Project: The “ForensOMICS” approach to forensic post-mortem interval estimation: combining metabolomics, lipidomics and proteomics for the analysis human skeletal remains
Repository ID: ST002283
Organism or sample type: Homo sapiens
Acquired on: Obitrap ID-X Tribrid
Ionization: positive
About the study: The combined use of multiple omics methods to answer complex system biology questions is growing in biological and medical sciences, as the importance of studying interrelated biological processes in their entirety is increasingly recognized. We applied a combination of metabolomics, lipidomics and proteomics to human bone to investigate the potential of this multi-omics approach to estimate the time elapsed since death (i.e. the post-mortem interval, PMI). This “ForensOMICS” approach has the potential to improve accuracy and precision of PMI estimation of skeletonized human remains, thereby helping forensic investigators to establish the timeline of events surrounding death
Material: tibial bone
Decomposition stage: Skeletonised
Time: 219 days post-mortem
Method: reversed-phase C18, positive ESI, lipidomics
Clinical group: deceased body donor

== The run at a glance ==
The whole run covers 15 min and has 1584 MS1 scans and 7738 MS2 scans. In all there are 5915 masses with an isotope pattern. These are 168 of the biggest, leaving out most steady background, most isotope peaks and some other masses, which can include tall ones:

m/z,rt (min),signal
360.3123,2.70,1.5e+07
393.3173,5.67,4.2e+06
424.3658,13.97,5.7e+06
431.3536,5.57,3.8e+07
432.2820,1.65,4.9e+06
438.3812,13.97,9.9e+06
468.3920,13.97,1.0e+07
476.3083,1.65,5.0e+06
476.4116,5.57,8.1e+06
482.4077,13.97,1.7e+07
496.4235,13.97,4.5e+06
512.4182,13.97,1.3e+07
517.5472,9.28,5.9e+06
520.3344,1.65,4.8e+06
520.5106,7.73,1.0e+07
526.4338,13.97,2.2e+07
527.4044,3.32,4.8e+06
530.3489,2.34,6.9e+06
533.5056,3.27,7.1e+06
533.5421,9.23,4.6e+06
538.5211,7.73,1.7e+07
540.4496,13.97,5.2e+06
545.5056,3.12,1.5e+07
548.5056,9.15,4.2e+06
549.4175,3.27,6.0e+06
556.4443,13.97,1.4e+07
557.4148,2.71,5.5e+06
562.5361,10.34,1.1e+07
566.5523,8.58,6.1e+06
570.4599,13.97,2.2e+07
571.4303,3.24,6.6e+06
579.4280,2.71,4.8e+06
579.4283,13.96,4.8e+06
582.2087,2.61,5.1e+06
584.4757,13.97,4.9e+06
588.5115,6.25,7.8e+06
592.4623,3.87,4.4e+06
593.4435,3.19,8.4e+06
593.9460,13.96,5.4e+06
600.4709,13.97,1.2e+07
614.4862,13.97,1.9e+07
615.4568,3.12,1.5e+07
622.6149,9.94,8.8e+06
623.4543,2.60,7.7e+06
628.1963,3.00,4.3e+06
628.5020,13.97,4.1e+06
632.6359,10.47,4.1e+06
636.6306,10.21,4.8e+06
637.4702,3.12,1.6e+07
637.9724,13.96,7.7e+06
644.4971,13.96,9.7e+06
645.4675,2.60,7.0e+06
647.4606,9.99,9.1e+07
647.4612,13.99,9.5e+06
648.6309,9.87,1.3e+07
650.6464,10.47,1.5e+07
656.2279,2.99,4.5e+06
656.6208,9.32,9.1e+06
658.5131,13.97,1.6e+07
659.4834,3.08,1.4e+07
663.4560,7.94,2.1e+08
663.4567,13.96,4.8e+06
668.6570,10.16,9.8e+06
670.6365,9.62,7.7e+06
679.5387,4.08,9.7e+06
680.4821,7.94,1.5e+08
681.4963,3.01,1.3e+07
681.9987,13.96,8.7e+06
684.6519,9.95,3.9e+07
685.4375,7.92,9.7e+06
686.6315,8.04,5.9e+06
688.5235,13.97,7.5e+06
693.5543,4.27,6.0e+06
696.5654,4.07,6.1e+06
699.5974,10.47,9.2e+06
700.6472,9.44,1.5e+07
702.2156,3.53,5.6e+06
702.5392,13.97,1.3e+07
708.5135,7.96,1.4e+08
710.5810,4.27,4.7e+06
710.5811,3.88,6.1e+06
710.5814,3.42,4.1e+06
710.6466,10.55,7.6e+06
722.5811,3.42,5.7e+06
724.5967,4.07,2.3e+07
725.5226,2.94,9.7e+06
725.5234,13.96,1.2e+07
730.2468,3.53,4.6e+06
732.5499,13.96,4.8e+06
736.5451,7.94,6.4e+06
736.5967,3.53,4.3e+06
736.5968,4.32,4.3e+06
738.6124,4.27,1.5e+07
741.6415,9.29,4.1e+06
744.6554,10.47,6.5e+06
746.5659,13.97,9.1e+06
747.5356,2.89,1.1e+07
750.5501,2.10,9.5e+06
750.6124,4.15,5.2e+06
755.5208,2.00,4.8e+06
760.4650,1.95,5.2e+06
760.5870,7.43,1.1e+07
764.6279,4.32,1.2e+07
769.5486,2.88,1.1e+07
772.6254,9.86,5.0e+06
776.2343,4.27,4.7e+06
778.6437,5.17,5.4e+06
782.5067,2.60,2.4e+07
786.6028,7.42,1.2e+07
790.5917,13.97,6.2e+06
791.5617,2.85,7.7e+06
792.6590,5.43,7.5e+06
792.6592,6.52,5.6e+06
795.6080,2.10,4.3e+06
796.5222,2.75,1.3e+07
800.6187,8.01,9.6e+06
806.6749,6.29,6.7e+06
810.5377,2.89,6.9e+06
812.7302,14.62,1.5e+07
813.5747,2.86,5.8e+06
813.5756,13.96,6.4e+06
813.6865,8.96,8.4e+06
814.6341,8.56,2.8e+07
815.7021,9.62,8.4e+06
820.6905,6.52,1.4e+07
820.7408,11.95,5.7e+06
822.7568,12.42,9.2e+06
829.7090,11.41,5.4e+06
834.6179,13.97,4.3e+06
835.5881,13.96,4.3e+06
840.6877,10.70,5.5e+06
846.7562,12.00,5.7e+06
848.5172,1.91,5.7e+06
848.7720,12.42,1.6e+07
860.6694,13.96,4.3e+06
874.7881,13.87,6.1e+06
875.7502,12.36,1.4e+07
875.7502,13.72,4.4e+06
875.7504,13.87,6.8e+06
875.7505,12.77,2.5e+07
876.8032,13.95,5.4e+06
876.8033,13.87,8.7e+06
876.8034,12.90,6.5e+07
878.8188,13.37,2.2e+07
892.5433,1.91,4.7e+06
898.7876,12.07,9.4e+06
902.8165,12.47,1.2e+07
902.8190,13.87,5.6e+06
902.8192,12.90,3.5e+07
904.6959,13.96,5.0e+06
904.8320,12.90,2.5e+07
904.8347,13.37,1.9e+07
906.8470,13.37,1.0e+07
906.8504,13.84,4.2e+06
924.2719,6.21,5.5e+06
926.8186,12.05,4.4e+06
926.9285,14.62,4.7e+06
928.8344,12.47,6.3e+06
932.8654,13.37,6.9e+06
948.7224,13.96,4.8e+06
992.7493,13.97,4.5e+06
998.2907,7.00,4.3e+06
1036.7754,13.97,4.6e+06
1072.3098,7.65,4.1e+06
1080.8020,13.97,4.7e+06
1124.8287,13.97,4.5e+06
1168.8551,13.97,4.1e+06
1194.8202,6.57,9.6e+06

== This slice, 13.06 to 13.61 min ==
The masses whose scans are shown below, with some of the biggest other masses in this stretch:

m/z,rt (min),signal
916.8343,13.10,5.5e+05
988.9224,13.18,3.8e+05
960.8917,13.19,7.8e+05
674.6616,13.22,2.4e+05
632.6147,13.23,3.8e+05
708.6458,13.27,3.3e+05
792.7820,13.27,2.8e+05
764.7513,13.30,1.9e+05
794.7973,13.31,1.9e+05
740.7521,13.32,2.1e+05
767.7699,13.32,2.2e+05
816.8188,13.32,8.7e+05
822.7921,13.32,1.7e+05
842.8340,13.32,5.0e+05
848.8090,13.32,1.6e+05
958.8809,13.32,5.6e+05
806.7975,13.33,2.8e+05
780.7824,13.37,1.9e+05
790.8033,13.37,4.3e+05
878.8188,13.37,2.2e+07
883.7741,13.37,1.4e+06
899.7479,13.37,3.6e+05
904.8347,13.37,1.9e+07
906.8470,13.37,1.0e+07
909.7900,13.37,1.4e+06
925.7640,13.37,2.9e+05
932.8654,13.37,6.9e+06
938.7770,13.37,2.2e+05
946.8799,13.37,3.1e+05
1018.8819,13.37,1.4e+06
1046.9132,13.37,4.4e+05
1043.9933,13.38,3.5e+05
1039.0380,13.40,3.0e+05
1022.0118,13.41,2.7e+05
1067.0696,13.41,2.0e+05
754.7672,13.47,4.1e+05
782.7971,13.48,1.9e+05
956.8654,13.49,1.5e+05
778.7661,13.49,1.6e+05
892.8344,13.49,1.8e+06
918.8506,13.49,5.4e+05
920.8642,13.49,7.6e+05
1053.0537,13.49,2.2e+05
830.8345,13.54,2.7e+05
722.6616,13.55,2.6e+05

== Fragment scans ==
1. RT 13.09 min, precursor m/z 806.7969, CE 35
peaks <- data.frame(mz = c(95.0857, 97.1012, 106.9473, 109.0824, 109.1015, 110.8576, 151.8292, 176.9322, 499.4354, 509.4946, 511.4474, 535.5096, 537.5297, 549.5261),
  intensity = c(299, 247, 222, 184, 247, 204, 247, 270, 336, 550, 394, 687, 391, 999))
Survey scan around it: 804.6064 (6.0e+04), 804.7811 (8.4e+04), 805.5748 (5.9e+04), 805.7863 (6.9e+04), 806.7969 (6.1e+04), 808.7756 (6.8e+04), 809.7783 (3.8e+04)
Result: Low-mass fragments fit 109.1015 C8H13+, 97.1012 C7H13+, 95.0857 C7H11+.

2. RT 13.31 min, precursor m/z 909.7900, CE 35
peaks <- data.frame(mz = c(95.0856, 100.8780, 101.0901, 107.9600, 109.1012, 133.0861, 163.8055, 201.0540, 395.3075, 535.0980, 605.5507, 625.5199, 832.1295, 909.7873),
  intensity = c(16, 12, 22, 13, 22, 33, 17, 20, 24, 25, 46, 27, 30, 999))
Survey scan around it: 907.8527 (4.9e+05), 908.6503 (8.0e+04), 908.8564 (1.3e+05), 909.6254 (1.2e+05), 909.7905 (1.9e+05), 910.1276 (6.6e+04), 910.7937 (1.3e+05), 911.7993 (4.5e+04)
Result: Composition C57H106NaO6+; not identified further. Another ion of the same compound would help confirm this.

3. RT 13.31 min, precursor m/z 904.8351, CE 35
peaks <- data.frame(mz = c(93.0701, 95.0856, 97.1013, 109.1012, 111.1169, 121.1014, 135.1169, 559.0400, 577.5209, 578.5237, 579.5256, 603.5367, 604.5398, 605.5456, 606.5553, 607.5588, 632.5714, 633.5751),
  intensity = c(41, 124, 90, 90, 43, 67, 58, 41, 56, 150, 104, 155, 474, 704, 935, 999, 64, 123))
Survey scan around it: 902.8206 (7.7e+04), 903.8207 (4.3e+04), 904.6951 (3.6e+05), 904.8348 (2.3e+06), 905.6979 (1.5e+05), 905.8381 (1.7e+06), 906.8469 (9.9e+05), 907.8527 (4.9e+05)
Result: Comes out with scan 2, and together they fit one molecule, C57H106O6, as [M+Na]+ there and [M+NH4]+ here. So this ion is probably C57H110NO6+.

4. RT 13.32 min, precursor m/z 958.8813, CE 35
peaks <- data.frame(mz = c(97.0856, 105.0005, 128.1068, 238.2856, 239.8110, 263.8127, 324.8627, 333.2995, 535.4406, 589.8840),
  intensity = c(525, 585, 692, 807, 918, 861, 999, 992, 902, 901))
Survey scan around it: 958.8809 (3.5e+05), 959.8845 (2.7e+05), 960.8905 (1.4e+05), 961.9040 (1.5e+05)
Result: Best ion formula, uncertain: C61H116NO6+. Much of the strong signal is not assigned to this ion.

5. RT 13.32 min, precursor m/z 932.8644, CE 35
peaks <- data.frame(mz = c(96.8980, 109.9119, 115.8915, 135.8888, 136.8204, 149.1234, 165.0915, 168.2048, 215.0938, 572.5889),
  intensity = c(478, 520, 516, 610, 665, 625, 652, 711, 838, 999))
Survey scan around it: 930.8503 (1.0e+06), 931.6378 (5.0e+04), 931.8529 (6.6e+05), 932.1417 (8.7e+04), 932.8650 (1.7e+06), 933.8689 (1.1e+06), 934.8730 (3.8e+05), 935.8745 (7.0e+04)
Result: Composition C59H114NO6+; not identified further. A better scan would help confirm this. Much of the strong signal is not assigned to this ion.

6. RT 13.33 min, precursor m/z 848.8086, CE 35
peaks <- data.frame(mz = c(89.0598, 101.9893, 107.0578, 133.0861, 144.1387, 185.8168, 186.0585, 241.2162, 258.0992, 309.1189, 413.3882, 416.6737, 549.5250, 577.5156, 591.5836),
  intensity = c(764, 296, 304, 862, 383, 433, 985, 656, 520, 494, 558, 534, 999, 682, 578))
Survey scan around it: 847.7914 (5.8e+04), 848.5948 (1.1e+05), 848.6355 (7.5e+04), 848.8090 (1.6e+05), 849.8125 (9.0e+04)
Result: Best ion formula, uncertain: C54H106NO5+. A better scan would help confirm this. Confidence 0.79. The spectrum may be mixed.
Peak formulas, by exact mass:
549.5250 C36H69O3+
241.2162 C15H29O2+

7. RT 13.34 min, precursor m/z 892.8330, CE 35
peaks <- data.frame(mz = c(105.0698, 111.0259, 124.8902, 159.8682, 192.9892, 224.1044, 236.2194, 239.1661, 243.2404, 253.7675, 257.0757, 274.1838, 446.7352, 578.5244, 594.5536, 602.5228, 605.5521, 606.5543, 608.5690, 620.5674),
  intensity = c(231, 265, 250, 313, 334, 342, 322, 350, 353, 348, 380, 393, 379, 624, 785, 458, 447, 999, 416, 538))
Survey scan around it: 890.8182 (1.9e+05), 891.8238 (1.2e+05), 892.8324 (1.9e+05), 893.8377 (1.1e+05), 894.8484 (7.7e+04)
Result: Composition C56H110NO6+; not identified further. A better scan would help confirm this. Much of the strong signal is not assigned to this ion.

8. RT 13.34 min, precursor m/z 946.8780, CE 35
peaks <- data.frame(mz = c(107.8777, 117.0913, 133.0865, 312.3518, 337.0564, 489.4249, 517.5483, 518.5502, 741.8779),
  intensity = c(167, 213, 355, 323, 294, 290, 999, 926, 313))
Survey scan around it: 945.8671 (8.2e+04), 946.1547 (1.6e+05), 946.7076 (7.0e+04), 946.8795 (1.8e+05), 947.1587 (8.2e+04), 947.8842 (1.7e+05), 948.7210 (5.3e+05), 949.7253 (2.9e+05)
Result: Best ion formula, uncertain: C60H116NO6+. A better scan would help confirm this. Much of the strong signal is not assigned to this ion.

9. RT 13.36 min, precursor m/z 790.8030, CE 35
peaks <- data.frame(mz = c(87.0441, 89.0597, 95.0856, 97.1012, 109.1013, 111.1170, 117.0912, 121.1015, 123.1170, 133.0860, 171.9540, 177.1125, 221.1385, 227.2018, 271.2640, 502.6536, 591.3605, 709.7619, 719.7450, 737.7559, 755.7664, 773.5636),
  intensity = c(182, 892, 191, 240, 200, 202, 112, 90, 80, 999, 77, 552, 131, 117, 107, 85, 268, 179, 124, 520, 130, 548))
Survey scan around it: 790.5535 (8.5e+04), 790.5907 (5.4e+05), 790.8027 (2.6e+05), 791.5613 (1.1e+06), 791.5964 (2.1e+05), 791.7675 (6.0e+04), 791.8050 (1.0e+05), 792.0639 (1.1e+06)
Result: Best ion formula, uncertain: C52H104NO3+. Confidence 0.59. The spectrum may be mixed.
Peak formulas, by exact mass:
755.7664 C52H99O2+ (loss of H2O + NH3)
737.7559 C52H97O+ (loss of 2 H2O + NH3)
719.7450 C52H95+
709.7619 C51H97+
271.2640 C17H35O2+
227.2018 C14H27O2+
123.1170 C9H15+
121.1015 C9H13+
117.0912 C6H13O2+
111.1170 C8H15+
109.1013 C8H13+
97.1012 C7H13+
95.0856 C7H11+
87.0441 C4H7O2+

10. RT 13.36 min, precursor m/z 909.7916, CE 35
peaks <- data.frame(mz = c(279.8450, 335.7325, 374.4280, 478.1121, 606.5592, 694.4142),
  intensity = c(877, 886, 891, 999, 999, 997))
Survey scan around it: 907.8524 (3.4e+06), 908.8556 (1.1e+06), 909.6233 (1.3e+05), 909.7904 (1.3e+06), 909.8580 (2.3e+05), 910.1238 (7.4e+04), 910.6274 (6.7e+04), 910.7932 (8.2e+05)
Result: Composition C57H106NaO6+; not identified further. Another ion of the same compound would help confirm this. Much of the strong signal is not assigned to this ion.

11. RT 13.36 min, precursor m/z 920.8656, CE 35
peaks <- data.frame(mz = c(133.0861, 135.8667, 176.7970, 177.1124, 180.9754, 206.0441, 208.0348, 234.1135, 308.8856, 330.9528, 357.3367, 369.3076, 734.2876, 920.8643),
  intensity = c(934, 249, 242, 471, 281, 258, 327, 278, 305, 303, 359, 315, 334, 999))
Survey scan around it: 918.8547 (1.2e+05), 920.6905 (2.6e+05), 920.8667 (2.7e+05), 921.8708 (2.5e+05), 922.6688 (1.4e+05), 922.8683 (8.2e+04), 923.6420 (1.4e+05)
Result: Best ion formula, uncertain: C58H114NO6+.

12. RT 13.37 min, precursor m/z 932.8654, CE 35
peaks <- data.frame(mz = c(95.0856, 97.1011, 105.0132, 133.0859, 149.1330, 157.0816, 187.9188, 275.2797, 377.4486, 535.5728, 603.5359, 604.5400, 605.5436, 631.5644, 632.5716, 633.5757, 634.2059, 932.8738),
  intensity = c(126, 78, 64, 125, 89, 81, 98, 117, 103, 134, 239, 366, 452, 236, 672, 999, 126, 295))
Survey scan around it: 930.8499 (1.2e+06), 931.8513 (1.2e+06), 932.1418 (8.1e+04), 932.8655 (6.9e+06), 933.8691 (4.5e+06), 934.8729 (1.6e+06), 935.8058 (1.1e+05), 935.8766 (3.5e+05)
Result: Composition C59H114NO6+; not identified further.

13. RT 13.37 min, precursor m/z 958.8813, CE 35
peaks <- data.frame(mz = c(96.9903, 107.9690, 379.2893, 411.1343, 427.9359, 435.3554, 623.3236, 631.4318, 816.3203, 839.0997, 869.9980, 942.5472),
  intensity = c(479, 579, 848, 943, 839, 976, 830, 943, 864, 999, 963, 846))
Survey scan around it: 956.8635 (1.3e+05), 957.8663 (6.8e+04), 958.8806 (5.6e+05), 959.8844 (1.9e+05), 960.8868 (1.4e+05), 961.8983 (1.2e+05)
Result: Best ion formula, uncertain: C61H116NO6+. Much of the strong signal is not assigned to this ion.

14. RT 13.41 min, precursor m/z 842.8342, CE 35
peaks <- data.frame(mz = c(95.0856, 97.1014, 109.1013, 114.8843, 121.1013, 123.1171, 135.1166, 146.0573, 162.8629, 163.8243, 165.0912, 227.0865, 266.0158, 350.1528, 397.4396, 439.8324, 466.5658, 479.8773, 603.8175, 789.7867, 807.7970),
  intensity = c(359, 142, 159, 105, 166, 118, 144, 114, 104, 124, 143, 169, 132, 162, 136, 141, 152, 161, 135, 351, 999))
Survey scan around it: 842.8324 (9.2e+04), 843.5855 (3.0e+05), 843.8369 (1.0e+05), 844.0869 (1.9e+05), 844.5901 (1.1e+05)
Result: Best ion formula, uncertain: C56H108NO3+. A better scan would help confirm this. Confidence 0.81.
Peak formulas, by exact mass:
807.7970 C56H103O2+ (loss of H2O + NH3)
789.7867 C56H101O+ (loss of 2 H2O + NH3)
397.4396 C27H57O+
165.0912 C10H13O2+
135.1166 C10H15+
123.1171 C9H15+
121.1013 C9H13+
109.1013 C8H13+
97.1014 C7H13+
95.0856 C7H11+

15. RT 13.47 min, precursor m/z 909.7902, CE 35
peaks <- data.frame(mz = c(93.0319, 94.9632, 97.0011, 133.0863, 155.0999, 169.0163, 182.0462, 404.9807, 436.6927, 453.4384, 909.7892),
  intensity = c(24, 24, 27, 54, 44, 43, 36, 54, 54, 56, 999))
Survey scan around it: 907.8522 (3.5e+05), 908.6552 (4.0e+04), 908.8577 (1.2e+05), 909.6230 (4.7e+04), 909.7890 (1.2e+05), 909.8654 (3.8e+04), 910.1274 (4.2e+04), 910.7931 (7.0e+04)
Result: Composition C57H106NaO6+; not identified further. A better scan would help confirm this. The spectrum may be mixed.

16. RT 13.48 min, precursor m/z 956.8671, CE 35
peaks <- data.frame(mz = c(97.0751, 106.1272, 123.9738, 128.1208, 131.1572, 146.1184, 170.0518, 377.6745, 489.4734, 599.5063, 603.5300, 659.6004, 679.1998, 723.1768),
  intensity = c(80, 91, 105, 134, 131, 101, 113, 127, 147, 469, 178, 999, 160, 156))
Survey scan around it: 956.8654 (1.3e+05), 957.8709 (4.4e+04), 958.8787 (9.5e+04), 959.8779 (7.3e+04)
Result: Composition C61H114NO6+; not identified further. Confidence 1.00.
Peak formulas, by exact mass:
659.6004 C43H79O4+
599.5063 C39H67O4+

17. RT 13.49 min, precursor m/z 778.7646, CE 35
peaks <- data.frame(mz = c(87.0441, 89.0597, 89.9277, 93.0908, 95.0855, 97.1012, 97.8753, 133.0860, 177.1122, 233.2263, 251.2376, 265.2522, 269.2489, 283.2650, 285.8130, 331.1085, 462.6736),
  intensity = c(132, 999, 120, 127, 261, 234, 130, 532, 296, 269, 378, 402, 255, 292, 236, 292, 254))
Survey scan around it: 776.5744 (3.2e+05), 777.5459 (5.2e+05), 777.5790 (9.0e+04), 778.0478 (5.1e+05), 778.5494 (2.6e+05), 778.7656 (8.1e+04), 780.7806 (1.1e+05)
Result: Low-mass fragments fit 97.1012 C7H13+, 95.0855 C7H11+, 89.0597 C4H9O2+, 87.0441 C4H7O2+. The spectrum may be mixed.

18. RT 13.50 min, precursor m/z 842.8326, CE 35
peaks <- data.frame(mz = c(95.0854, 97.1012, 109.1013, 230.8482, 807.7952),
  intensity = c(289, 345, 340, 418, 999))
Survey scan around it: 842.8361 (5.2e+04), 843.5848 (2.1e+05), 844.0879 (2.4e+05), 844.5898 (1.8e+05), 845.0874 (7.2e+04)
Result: Best ion formula, uncertain: C56H108NO3+. A better scan would help confirm this. Confidence 0.78.
Peak formulas, by exact mass:
807.7952 C56H103O2+ (loss of H2O + NH3)
109.1013 C8H13+
97.1012 C7H13+
95.0854 C7H11+

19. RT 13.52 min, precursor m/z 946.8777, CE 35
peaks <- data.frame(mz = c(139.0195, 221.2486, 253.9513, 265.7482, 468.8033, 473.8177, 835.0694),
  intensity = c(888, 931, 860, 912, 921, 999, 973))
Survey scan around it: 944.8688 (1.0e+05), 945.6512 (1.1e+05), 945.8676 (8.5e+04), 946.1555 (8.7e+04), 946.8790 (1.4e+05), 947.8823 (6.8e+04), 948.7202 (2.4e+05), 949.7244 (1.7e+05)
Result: Best ion formula, uncertain: C60H116NO6+. A better scan would help confirm this. Much of the strong signal is not assigned to this ion.

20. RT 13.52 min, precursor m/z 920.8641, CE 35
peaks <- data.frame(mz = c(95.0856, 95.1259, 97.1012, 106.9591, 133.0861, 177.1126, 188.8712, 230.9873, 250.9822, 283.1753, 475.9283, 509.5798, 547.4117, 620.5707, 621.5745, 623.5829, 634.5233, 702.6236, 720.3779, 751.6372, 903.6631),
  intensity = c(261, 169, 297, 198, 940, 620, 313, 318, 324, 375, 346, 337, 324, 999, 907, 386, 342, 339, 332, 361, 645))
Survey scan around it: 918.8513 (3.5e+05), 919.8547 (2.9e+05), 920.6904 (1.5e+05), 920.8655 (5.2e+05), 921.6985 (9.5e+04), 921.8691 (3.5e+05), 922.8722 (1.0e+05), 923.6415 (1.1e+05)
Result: Composition C58H114NO6+; not identified further. A better scan would help confirm this.

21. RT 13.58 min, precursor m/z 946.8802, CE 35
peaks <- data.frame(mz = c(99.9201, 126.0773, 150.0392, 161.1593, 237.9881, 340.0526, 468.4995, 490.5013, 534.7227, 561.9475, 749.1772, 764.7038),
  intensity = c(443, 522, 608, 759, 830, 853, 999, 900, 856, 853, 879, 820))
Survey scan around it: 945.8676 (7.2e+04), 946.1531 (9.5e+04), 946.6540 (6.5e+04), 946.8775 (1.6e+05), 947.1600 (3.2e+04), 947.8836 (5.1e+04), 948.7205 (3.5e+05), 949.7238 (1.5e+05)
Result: Composition C60H116NO6+; not identified further. A better scan would help confirm this. Much of the strong signal is not assigned to this ion.

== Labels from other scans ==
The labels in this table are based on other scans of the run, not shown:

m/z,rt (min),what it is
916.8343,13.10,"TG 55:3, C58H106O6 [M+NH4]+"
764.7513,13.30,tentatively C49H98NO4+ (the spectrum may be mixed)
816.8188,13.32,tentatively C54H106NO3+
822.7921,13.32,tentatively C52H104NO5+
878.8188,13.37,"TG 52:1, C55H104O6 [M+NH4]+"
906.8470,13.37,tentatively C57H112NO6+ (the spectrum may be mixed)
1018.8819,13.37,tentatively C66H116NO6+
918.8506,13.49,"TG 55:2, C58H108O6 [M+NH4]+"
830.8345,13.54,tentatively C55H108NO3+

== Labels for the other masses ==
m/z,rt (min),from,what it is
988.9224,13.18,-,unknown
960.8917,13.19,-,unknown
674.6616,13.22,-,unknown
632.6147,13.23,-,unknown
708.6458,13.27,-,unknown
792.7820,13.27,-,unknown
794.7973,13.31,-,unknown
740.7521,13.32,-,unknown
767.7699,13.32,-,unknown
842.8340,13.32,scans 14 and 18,tentatively C56H108NO3+
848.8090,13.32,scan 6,tentatively C54H106NO5+ (the spectrum may be mixed)
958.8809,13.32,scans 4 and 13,tentatively C61H116NO6+ (the spectrum may be mixed)
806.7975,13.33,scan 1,unknown
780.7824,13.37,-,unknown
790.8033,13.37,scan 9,tentatively C52H104NO3+ (the spectrum may be mixed)
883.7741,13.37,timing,probably [M+Na]+ of the molecule that gives 878.8188 (TG 52:1)
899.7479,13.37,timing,probably [M+K]+ of the molecule that gives 878.8188 (TG 52:1)
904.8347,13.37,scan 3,"probably C57H110NO6+, which with 909.7900 and 925.7640 fits [M+NH4]+ of C57H106O6"
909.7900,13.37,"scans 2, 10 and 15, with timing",probably [M+Na]+ of the molecule that gives 904.8347 (C57H106O6)
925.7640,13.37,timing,probably [M+K]+ of the molecule that gives 904.8347 (C57H106O6)
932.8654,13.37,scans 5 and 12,probably C59H114NO6+ (the spectrum may be mixed)
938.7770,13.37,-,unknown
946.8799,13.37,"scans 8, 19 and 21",tentatively C60H116NO6+ (the spectrum may be mixed)
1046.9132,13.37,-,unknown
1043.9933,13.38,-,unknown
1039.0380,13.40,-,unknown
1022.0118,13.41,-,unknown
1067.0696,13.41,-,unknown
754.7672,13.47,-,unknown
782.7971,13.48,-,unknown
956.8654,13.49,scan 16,C61H114NO6+
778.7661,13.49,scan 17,unknown
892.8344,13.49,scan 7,probably C56H110NO6+ (the spectrum may be mixed)
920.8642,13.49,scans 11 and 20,tentatively C58H114NO6+
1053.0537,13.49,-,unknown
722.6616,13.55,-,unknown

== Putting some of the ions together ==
- At 13.37 min, 3 masses probably come from one molecule, TG 52:1 (C55H104O6): 878.8188 [M+NH4]+, 883.7741 [M+Na]+ and 899.7479 [M+K]+.
- At 13.37 min, 3 masses probably come from one molecule, C57H106O6: 904.8347 [M+NH4]+, 909.7900 [M+Na]+ and 925.7640 [M+K]+.